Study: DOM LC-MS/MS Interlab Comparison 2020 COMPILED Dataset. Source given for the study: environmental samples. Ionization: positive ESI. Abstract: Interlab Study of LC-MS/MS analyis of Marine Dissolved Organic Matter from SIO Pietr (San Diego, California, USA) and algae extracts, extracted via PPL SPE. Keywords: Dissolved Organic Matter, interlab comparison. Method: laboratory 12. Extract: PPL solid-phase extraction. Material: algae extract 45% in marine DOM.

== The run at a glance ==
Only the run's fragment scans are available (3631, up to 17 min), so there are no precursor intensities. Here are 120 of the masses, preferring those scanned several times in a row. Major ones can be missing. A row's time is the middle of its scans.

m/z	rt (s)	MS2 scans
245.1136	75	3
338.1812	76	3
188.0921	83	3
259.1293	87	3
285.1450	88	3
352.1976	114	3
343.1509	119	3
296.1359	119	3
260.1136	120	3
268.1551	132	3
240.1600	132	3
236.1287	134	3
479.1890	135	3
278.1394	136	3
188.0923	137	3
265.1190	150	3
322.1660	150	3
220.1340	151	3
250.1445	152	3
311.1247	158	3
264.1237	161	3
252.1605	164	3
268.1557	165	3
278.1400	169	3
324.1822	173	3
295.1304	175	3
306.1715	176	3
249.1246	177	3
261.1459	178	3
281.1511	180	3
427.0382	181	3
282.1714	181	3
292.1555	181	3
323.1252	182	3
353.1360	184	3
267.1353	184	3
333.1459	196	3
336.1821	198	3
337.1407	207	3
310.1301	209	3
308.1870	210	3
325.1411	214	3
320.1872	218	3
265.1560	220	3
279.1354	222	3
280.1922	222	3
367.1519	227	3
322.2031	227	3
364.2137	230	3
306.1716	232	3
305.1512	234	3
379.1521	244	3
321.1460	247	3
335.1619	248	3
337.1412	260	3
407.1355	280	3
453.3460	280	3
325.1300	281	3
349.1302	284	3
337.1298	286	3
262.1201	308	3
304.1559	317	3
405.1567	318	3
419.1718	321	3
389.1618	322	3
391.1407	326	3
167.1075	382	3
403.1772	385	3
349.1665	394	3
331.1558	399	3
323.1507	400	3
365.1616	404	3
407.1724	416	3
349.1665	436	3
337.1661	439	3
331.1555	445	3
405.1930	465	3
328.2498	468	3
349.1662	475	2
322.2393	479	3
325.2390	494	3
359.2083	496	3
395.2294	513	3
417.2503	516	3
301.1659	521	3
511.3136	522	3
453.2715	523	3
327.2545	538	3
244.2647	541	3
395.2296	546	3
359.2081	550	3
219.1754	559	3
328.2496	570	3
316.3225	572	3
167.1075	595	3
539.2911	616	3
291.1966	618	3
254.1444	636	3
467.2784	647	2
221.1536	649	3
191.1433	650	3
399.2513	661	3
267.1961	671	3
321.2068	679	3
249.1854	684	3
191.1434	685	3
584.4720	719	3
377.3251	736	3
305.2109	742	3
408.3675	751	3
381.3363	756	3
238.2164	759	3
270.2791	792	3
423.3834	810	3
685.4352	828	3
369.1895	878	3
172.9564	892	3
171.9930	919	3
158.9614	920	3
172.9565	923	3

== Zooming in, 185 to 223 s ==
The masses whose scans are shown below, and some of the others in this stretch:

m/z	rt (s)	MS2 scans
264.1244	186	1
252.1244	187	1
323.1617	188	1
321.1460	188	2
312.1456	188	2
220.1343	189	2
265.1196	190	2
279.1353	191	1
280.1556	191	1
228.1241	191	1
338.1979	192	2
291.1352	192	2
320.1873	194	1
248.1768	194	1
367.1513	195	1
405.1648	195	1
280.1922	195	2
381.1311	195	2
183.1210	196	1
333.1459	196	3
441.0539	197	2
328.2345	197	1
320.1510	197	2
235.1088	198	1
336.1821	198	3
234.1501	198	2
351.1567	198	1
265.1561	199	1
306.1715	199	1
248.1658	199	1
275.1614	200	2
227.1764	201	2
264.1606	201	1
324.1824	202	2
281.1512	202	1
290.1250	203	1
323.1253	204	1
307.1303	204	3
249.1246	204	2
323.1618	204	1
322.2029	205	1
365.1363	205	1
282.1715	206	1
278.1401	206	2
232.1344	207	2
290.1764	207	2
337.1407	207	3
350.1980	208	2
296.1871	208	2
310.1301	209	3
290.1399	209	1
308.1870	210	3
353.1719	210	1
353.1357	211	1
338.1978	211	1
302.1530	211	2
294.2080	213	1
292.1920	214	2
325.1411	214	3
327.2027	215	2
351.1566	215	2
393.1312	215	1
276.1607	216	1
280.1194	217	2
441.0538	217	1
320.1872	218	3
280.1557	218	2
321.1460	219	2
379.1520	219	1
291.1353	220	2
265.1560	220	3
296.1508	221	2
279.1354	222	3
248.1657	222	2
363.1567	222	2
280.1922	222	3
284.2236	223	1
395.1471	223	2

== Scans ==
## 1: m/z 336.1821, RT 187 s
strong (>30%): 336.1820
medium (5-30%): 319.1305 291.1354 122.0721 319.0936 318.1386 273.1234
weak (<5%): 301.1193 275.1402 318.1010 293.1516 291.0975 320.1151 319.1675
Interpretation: Best ion formula, uncertain: C18H26NO5+. A better scan would help confirm this.

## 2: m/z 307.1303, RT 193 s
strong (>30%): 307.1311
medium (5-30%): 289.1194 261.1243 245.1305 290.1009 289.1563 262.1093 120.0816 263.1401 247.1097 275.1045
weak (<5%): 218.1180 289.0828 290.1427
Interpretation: The ion is C15H19N2O5+.
Peak formulas, by exact mass:
- 120.0816 C8H10N+
- 218.1180 C13H16NO2+
- 245.1305 C14H17N2O2+
- 247.1097 C13H15N2O3+
- 261.1243 C14H17N2O3+
- 262.1093 C14H16NO4+
- 263.1401 C14H19N2O3+
- 275.1045 C14H15N2O4+
- 289.1194 C15H17N2O4+
- 307.1311 C15H19N2O5+ (precursor)

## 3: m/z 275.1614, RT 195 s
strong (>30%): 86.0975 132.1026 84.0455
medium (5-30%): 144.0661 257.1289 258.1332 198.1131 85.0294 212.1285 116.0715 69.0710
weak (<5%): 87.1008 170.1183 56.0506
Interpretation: Level 3: related to the [M+H]+ ion of gamma-Glutamylleucine, CC(C)CC(NC(=O)CCC(N)C(=O)O)C(=O)O, with +CH2 (+14.0157 Da). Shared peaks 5, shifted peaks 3. So [M+H]+ of C12H22N2O5. Most simply one more CH2 (methylated form or homolog), position undetermined. The scaffold is a hypothesis.
Peak formulas, by exact mass:
- 56.0506 C3H6N+
- 84.0455 C4H6NO+
- 86.0975 C5H12N+
- 116.0715 C5H10NO2+
- 132.1026 C6H14NO2+
- 144.0661 C6H10NO3+
- 170.1183 C9H16NO2+
- 198.1131 C10H16NO3+
- 212.1285 C11H18NO3+

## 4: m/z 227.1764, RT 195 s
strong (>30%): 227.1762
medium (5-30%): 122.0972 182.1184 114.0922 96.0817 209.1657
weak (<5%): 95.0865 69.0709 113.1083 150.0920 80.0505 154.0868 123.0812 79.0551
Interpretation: Best ion formula, uncertain: C12H23N2O2+.
Peak formulas, by exact mass:
- 69.0709 C5H9+
- 79.0551 C6H7+
- 80.0505 C5H6N+
- 95.0865 C7H11+
- 96.0817 C6H10N+
- 113.1083 C6H13N2+
- 114.0922 C6H12NO+
- 122.0972 C8H12N+
- 150.0920 C9H12NO+
- 154.0868 C8H12NO2+
- 182.1184 C10H16NO2+
- 209.1657 C12H21N2O+
- 227.1762 C12H23N2O2+ (precursor)

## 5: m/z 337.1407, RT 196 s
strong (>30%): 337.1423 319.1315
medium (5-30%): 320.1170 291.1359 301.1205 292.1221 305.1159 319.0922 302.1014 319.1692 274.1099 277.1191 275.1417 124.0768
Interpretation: Ion C16H21N2O6+, likely [M+H]+ of C16H20N2O6; structure open.
Peak formulas, by exact mass:
- 124.0768 C7H10NO+
- 274.1099 C15H16NO4+
- 275.1417 C15H19N2O3+
- 277.1191 C14H17N2O4+
- 291.1359 C15H19N2O4+
- 301.1205 C16H17N2O4+
- 305.1159 C15H17N2O5+
- 319.1315 C16H19N2O5+
- 337.1423 C16H21N2O6+ (precursor)

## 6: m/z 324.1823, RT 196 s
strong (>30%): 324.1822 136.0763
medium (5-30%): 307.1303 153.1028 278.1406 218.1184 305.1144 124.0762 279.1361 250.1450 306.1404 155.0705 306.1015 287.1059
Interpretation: Best ion formula, uncertain: C17H26NO5+. Another ion of the same compound would help confirm this.
Peak formulas, by exact mass:
- 124.0762 C7H10NO+
- 136.0763 C8H10NO+
- 155.0705 C8H11O3+
- 218.1184 C13H16NO2+
- 250.1450 C14H20NO3+
- 278.1406 C15H20NO4+
- 324.1822 C17H26NO5+ (precursor)

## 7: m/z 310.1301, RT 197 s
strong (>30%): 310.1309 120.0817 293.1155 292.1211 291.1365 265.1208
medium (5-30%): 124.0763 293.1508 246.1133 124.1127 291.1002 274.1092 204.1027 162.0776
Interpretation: The ion is C15H20NO6+.
Peak formulas, by exact mass:
- 120.0817 C8H10N+
- 124.0763 C7H10NO+
- 124.1127 C8H14N+
- 162.0776 C6H12NO4+
- 204.1027 C12H14NO2+
- 246.1133 C14H16NO3+
- 274.1092 C15H16NO4+
- 292.1211 C15H18NO5+
- 310.1309 C15H20NO6+ (precursor)

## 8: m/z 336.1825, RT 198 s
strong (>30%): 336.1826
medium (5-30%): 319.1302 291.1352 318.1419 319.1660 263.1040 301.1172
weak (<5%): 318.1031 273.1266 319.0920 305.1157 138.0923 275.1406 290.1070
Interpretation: Best ion formula, uncertain: C18H26NO5+. A better scan would help confirm this.

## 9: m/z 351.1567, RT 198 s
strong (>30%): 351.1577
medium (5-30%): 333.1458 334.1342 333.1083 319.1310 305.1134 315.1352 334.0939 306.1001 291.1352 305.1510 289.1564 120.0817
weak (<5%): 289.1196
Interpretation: Ion C17H23N2O6+, likely [M+H]+ of C17H22N2O6; structure open.
Peak formulas, by exact mass:
- 120.0817 C8H10N+
- 289.1196 C15H17N2O4+
- 289.1564 C16H21N2O3+
- 291.1352 C15H19N2O4+
- 305.1134 C15H17N2O5+
- 305.1510 C16H21N2O4+
- 306.1001 C15H16NO6+
- 315.1352 C17H19N2O4+
- 319.1310 C16H19N2O5+
- 333.1458 C17H21N2O5+
- 351.1577 C17H23N2O6+ (precursor)

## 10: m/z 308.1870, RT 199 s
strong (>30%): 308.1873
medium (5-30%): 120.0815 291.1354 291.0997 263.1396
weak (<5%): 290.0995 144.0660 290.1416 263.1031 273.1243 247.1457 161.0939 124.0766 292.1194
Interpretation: Best ion formula, uncertain: C17H26NO4+. A better scan would help confirm this.

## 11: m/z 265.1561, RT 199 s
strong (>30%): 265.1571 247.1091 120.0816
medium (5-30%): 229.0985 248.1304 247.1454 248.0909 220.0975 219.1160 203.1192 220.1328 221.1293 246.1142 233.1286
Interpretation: Ion C14H21N2O3+, likely [M+H]+ of C14H20N2O3; structure open. Class: Carboxylic acids and derivatives.
Peak formulas, by exact mass:
- 120.0816 C8H10N+
- 203.1192 C12H15N2O+
- 220.0975 C12H14NO3+
- 221.1293 C12H17N2O2+
- 233.1286 C13H17N2O2+
- 247.1454 C14H19N2O2+
- 248.1304 C14H18NO3+
- 265.1571 C14H21N2O3+ (precursor)

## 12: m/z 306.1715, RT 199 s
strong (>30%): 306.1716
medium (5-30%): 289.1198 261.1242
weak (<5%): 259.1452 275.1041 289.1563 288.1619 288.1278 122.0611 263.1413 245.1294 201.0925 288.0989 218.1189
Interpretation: The ion is C17H24NO4+. A better scan would help confirm this.

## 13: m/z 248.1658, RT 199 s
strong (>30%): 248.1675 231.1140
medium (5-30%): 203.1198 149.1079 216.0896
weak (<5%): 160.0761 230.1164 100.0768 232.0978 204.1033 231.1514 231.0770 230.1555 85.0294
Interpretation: Reads as calcium adduct ion (CaC9H26N3O2+).

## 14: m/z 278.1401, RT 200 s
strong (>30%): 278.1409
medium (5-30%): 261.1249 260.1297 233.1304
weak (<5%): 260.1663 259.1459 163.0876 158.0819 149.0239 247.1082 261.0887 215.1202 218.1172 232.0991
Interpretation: Best ion formula, uncertain: C15H20NO4+.

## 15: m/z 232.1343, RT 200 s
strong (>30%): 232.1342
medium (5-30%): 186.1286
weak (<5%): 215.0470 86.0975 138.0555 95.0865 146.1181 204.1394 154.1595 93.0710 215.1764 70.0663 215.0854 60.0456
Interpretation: The ion is C14H18NO2+.
Peak formulas, by exact mass:
- 60.0456 C2H6NO+
- 70.0663 C4H8N+
- 86.0975 C5H12N+
- 93.0710 C7H9+
- 95.0865 C7H11+
- 138.0555 C7H8NO2+
- 186.1286 C13H16N+
- 204.1394 C13H18NO+
- 232.1342 C14H18NO2+ (precursor)

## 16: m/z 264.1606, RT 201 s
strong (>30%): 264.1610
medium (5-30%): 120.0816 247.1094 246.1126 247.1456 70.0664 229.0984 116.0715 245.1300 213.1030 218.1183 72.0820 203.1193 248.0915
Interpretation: Ion C15H22NO3+, likely [M+H]+ of C15H21NO3; structure open.

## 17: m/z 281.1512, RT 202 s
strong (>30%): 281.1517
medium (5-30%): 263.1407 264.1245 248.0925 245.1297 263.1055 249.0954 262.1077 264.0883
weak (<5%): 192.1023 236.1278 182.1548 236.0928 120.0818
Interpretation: Best ion formula, uncertain: C14H21N2O4+.
Peak formulas, by exact mass:
- 120.0818 C8H10N+
- 182.1548 C11H20NO+
- 192.1023 C11H14NO2+
- 236.0928 C12H14NO4+
- 245.1297 C14H17N2O2+
- 263.1407 C14H19N2O3+
- 264.1245 C14H18NO4+
- 281.1517 C14H21N2O4+ (precursor)

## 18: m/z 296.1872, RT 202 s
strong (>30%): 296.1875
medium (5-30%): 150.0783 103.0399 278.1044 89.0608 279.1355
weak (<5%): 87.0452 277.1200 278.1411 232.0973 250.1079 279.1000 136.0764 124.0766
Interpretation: Best ion formula, uncertain: C16H26NO4+.

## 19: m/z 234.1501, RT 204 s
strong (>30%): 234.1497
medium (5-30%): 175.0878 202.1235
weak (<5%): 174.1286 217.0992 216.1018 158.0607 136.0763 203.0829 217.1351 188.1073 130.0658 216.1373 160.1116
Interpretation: The ion is C14H20NO2+.

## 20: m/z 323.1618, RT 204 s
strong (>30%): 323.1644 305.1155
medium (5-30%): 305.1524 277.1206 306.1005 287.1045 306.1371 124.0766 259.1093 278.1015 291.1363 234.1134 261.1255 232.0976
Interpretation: Mass differences fit H2O to 305.1524, CH4O to 291.1363, C2H6O to 277.1206, C3H9NO2 to 232.0976. By mass alone: 124.0766 C7H10NO+.

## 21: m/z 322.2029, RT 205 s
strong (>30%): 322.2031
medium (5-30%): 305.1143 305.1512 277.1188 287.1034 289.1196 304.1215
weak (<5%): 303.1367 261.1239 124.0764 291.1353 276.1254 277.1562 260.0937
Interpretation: Best ion formula, uncertain: C18H28NO4+.

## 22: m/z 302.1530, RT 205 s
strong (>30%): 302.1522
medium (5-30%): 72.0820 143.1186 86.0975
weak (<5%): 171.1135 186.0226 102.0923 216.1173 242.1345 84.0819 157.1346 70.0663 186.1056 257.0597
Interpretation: Best ion formula, uncertain: C16H20N3O3+.
Peak formulas, by exact mass:
- 70.0663 C4H8N+
- 72.0820 C4H10N+
- 84.0819 C5H10N+
- 86.0975 C5H12N+
- 102.0923 C5H12NO+
- 143.1186 C7H15N2O+
- 171.1135 C8H15N2O2+
- 186.1056 C13H14O+•
- 302.1522 C16H20N3O3+ (precursor)

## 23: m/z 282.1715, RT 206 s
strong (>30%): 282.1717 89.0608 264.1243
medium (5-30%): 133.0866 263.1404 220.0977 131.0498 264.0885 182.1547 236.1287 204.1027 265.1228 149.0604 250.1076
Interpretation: Ion C15H24NO4+, likely [M+H]+ of C15H23NO4; structure open.
Peak formulas, by exact mass:
- 131.0498 C9H7O+
- 149.0604 C9H9O2+
- 182.1547 C11H20NO+
- 204.1027 C12H14NO2+
- 220.0977 C12H14NO3+
- 236.1287 C13H18NO3+
- 282.1717 C15H24NO4+ (precursor)

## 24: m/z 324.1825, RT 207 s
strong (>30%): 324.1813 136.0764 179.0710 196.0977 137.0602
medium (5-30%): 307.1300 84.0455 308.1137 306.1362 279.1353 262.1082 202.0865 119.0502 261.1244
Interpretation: Ion C17H26NO5+, likely [M+H]+ of C17H25NO5; structure open. Class: Carboxylic acids and derivatives.
Peak formulas, by exact mass:
- 84.0455 C4H6NO+
- 119.0502 C8H7O+
- 136.0764 C8H10NO+
- 137.0602 C8H9O2+
- 179.0710 C10H11O3+
- 196.0977 C10H14NO3+
- 262.1082 C14H16NO4+
- 324.1813 C17H26NO5+ (precursor)

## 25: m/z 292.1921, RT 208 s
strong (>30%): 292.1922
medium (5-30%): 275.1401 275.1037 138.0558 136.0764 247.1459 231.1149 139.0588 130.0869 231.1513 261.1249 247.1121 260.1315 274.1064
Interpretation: Best ion formula, uncertain: C17H26NO3+. The call may need more than this one scan.

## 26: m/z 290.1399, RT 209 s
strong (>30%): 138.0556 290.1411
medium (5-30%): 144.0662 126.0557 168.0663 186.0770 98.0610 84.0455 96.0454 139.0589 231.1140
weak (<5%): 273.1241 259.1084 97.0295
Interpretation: The ion is C16H20NO4+.
Peak formulas, by exact mass:
- 84.0455 C4H6NO+
- 96.0454 C5H6NO+
- 98.0610 C5H8NO+
- 126.0557 C6H8NO2+
- 138.0556 C7H8NO2+
- 144.0662 C6H10NO3+
- 168.0663 C8H10NO3+
- 186.0770 C8H12NO4+
- 290.1411 C16H20NO4+ (precursor)

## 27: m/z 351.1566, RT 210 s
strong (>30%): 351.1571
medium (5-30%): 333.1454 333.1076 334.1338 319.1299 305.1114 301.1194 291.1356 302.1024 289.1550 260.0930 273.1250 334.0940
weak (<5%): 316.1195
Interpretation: Best ion formula, uncertain: C17H23N2O6+.
Peak formulas, by exact mass:
- 260.0930 C14H14NO4+
- 273.1250 C15H17N2O3+
- 289.1550 C16H21N2O3+
- 291.1356 C15H19N2O4+
- 301.1194 C16H17N2O4+
- 302.1024 C16H16NO5+
- 316.1195 C17H18NO5+
- 319.1299 C16H19N2O5+
- 333.1454 C17H21N2O5+
- 351.1571 C17H23N2O6+ (precursor)

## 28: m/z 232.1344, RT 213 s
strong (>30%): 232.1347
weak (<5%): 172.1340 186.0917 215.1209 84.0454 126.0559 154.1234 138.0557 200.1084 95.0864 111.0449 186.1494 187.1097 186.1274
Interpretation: The ion is C14H18NO2+.
Peak formulas, by exact mass:
- 84.0454 C4H6NO+
- 95.0864 C7H11+
- 111.0449 C6H7O2+
- 126.0559 C6H8NO2+
- 138.0557 C7H8NO2+
- 186.0917 C12H12NO+
- 200.1084 C13H14NO+
- 232.1347 C14H18NO2+ (precursor)

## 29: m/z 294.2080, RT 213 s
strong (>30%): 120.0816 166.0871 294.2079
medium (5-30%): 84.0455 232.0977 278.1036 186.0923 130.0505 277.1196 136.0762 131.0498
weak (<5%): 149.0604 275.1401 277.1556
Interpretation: Ion C17H28NO3+, likely [M+H]+ of C17H27NO3; structure open. Class: Carboxylic acids and derivatives.
Chance of each structure for C17H27NO3 [M+H]+:
- 2-(1-hydroxyoctylamino)-3-phenylpropanoic acid, CCCCCCCC(O)NC(Cc1ccccc1)C(=O)O, p=14%
- something else, p=86%
Peak formulas, by exact mass:
- 84.0455 C4H6NO+
- 120.0816 C8H10N+
- 130.0505 C5H8NO3+
- 131.0498 C9H7O+
- 136.0762 C8H10NO+
- 149.0604 C9H9O2+
- 166.0871 C9H12NO2+
- 294.2079 C17H28NO3+ (precursor)

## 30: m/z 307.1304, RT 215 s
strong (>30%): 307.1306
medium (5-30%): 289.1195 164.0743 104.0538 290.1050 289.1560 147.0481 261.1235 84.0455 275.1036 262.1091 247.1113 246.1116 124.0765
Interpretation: The ion is C15H19N2O5+.
Peak formulas, by exact mass:
- 84.0455 C4H6NO+
- 124.0765 C7H10NO+
- 261.1235 C14H17N2O3+
- 262.1091 C14H16NO4+
- 275.1036 C14H15N2O4+
- 289.1195 C15H17N2O4+
- 290.1050 C15H16NO5+
- 307.1306 C15H19N2O5+ (precursor)

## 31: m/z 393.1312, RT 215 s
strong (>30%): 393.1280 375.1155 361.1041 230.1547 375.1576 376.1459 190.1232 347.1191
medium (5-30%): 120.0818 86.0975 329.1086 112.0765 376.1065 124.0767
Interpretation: Best ion formula, uncertain: C16H22N2NaO8+. Another ion of the same compound would help confirm this.
Peak formulas, by exact mass:
- 86.0975 C5H12N+
- 112.0765 C6H10NO+
- 120.0818 C8H10N+
- 124.0767 C7H10NO+
- 190.1232 C12H16NO+
- 361.1041 C15H18N2NaO7+
- 393.1280 C16H22N2NaO8+ (precursor)

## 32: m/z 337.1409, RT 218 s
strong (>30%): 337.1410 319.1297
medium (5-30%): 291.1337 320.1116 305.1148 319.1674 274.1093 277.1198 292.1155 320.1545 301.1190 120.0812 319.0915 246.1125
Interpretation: The ion is C16H21N2O6+.
Peak formulas, by exact mass:
- 120.0812 C8H10N+
- 246.1125 C14H16NO3+
- 274.1093 C15H16NO4+
- 277.1198 C14H17N2O4+
- 301.1190 C16H17N2O4+
- 305.1148 C15H17N2O5+
- 319.1297 C16H19N2O5+
- 337.1410 C16H21N2O6+ (precursor)

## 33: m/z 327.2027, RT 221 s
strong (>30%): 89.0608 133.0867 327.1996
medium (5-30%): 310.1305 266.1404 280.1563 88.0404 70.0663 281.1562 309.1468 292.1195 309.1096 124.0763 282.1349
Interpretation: By mass alone: 89.0608 C4H9O2+, 88.0404 C3H6NO2+, 70.0663 C4H8N+.

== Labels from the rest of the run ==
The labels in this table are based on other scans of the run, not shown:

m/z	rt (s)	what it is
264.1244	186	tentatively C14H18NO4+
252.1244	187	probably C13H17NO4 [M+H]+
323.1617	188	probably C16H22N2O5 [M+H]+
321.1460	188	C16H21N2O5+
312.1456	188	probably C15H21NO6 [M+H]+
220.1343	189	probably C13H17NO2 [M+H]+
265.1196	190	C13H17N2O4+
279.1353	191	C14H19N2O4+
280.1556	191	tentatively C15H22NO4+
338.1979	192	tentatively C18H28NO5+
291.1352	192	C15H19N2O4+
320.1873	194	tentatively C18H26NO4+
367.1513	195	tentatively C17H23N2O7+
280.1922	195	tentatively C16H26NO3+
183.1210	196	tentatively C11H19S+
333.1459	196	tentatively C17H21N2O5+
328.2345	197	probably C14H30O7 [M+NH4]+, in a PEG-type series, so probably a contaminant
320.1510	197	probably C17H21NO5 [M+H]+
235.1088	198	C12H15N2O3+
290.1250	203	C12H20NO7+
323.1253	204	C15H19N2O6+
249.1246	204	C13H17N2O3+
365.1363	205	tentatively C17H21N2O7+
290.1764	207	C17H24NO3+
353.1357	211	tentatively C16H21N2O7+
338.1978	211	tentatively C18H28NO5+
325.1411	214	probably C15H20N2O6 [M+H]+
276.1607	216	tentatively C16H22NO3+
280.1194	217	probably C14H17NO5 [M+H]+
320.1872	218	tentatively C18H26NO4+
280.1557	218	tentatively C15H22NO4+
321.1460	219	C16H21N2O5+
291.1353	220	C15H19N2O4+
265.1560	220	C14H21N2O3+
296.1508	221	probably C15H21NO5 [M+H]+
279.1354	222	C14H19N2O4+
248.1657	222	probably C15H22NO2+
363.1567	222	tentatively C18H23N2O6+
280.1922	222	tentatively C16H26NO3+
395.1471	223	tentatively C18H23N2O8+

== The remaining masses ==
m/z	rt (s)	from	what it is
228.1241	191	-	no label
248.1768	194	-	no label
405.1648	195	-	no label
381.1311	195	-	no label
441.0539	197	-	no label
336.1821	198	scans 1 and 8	tentatively C18H26NO5+
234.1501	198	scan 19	probably C14H20NO2+
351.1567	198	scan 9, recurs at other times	probably C17H22N2O6 [M+H]+ (perhaps background, or a peak's tail)
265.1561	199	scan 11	probably C14H20N2O3 [M+H]+
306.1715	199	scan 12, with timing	probably [M+H-H2O]+ of the molecule that gives 324.1824 (C17H25NO5)
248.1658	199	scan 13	probably a calcium adduct ion
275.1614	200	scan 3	probably C12H22N2O5 [M+H]+
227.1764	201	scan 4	tentatively C12H23N2O2+
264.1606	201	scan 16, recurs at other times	probably C15H21NO3 [M+H]+ (perhaps background, or a peak's tail)
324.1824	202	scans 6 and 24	probably C17H25NO5 [M+H]+
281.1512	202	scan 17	tentatively C14H21N2O4+
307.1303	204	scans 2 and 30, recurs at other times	C15H19N2O5+ (perhaps background, or a peak's tail)
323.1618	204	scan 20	no label
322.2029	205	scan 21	tentatively C18H28NO4+
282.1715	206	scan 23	probably C15H23NO4 [M+H]+
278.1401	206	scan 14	tentatively C15H20NO4+
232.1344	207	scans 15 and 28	C14H18NO2+
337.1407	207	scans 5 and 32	probably C16H20N2O6 [M+H]+
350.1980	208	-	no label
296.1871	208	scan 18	tentatively C16H26NO4+
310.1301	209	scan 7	C15H20NO6+
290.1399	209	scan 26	C16H20NO4+
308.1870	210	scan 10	tentatively C17H26NO4+
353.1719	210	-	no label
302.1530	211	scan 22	tentatively C16H20N3O3+
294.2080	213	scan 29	probably C17H27NO3 [M+H]+
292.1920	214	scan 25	tentatively C17H26NO3+
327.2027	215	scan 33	no label
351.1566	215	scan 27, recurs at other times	tentatively C17H23N2O6+ (perhaps background, or a peak's tail)
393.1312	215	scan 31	tentatively C16H22N2NaO8+
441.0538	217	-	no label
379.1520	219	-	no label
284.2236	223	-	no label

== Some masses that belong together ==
- At 202 s, 2 masses probably come from one molecule, C17H25NO5: 324.1824 [M+H]+ and 306.1715 [M+H-H2O]+.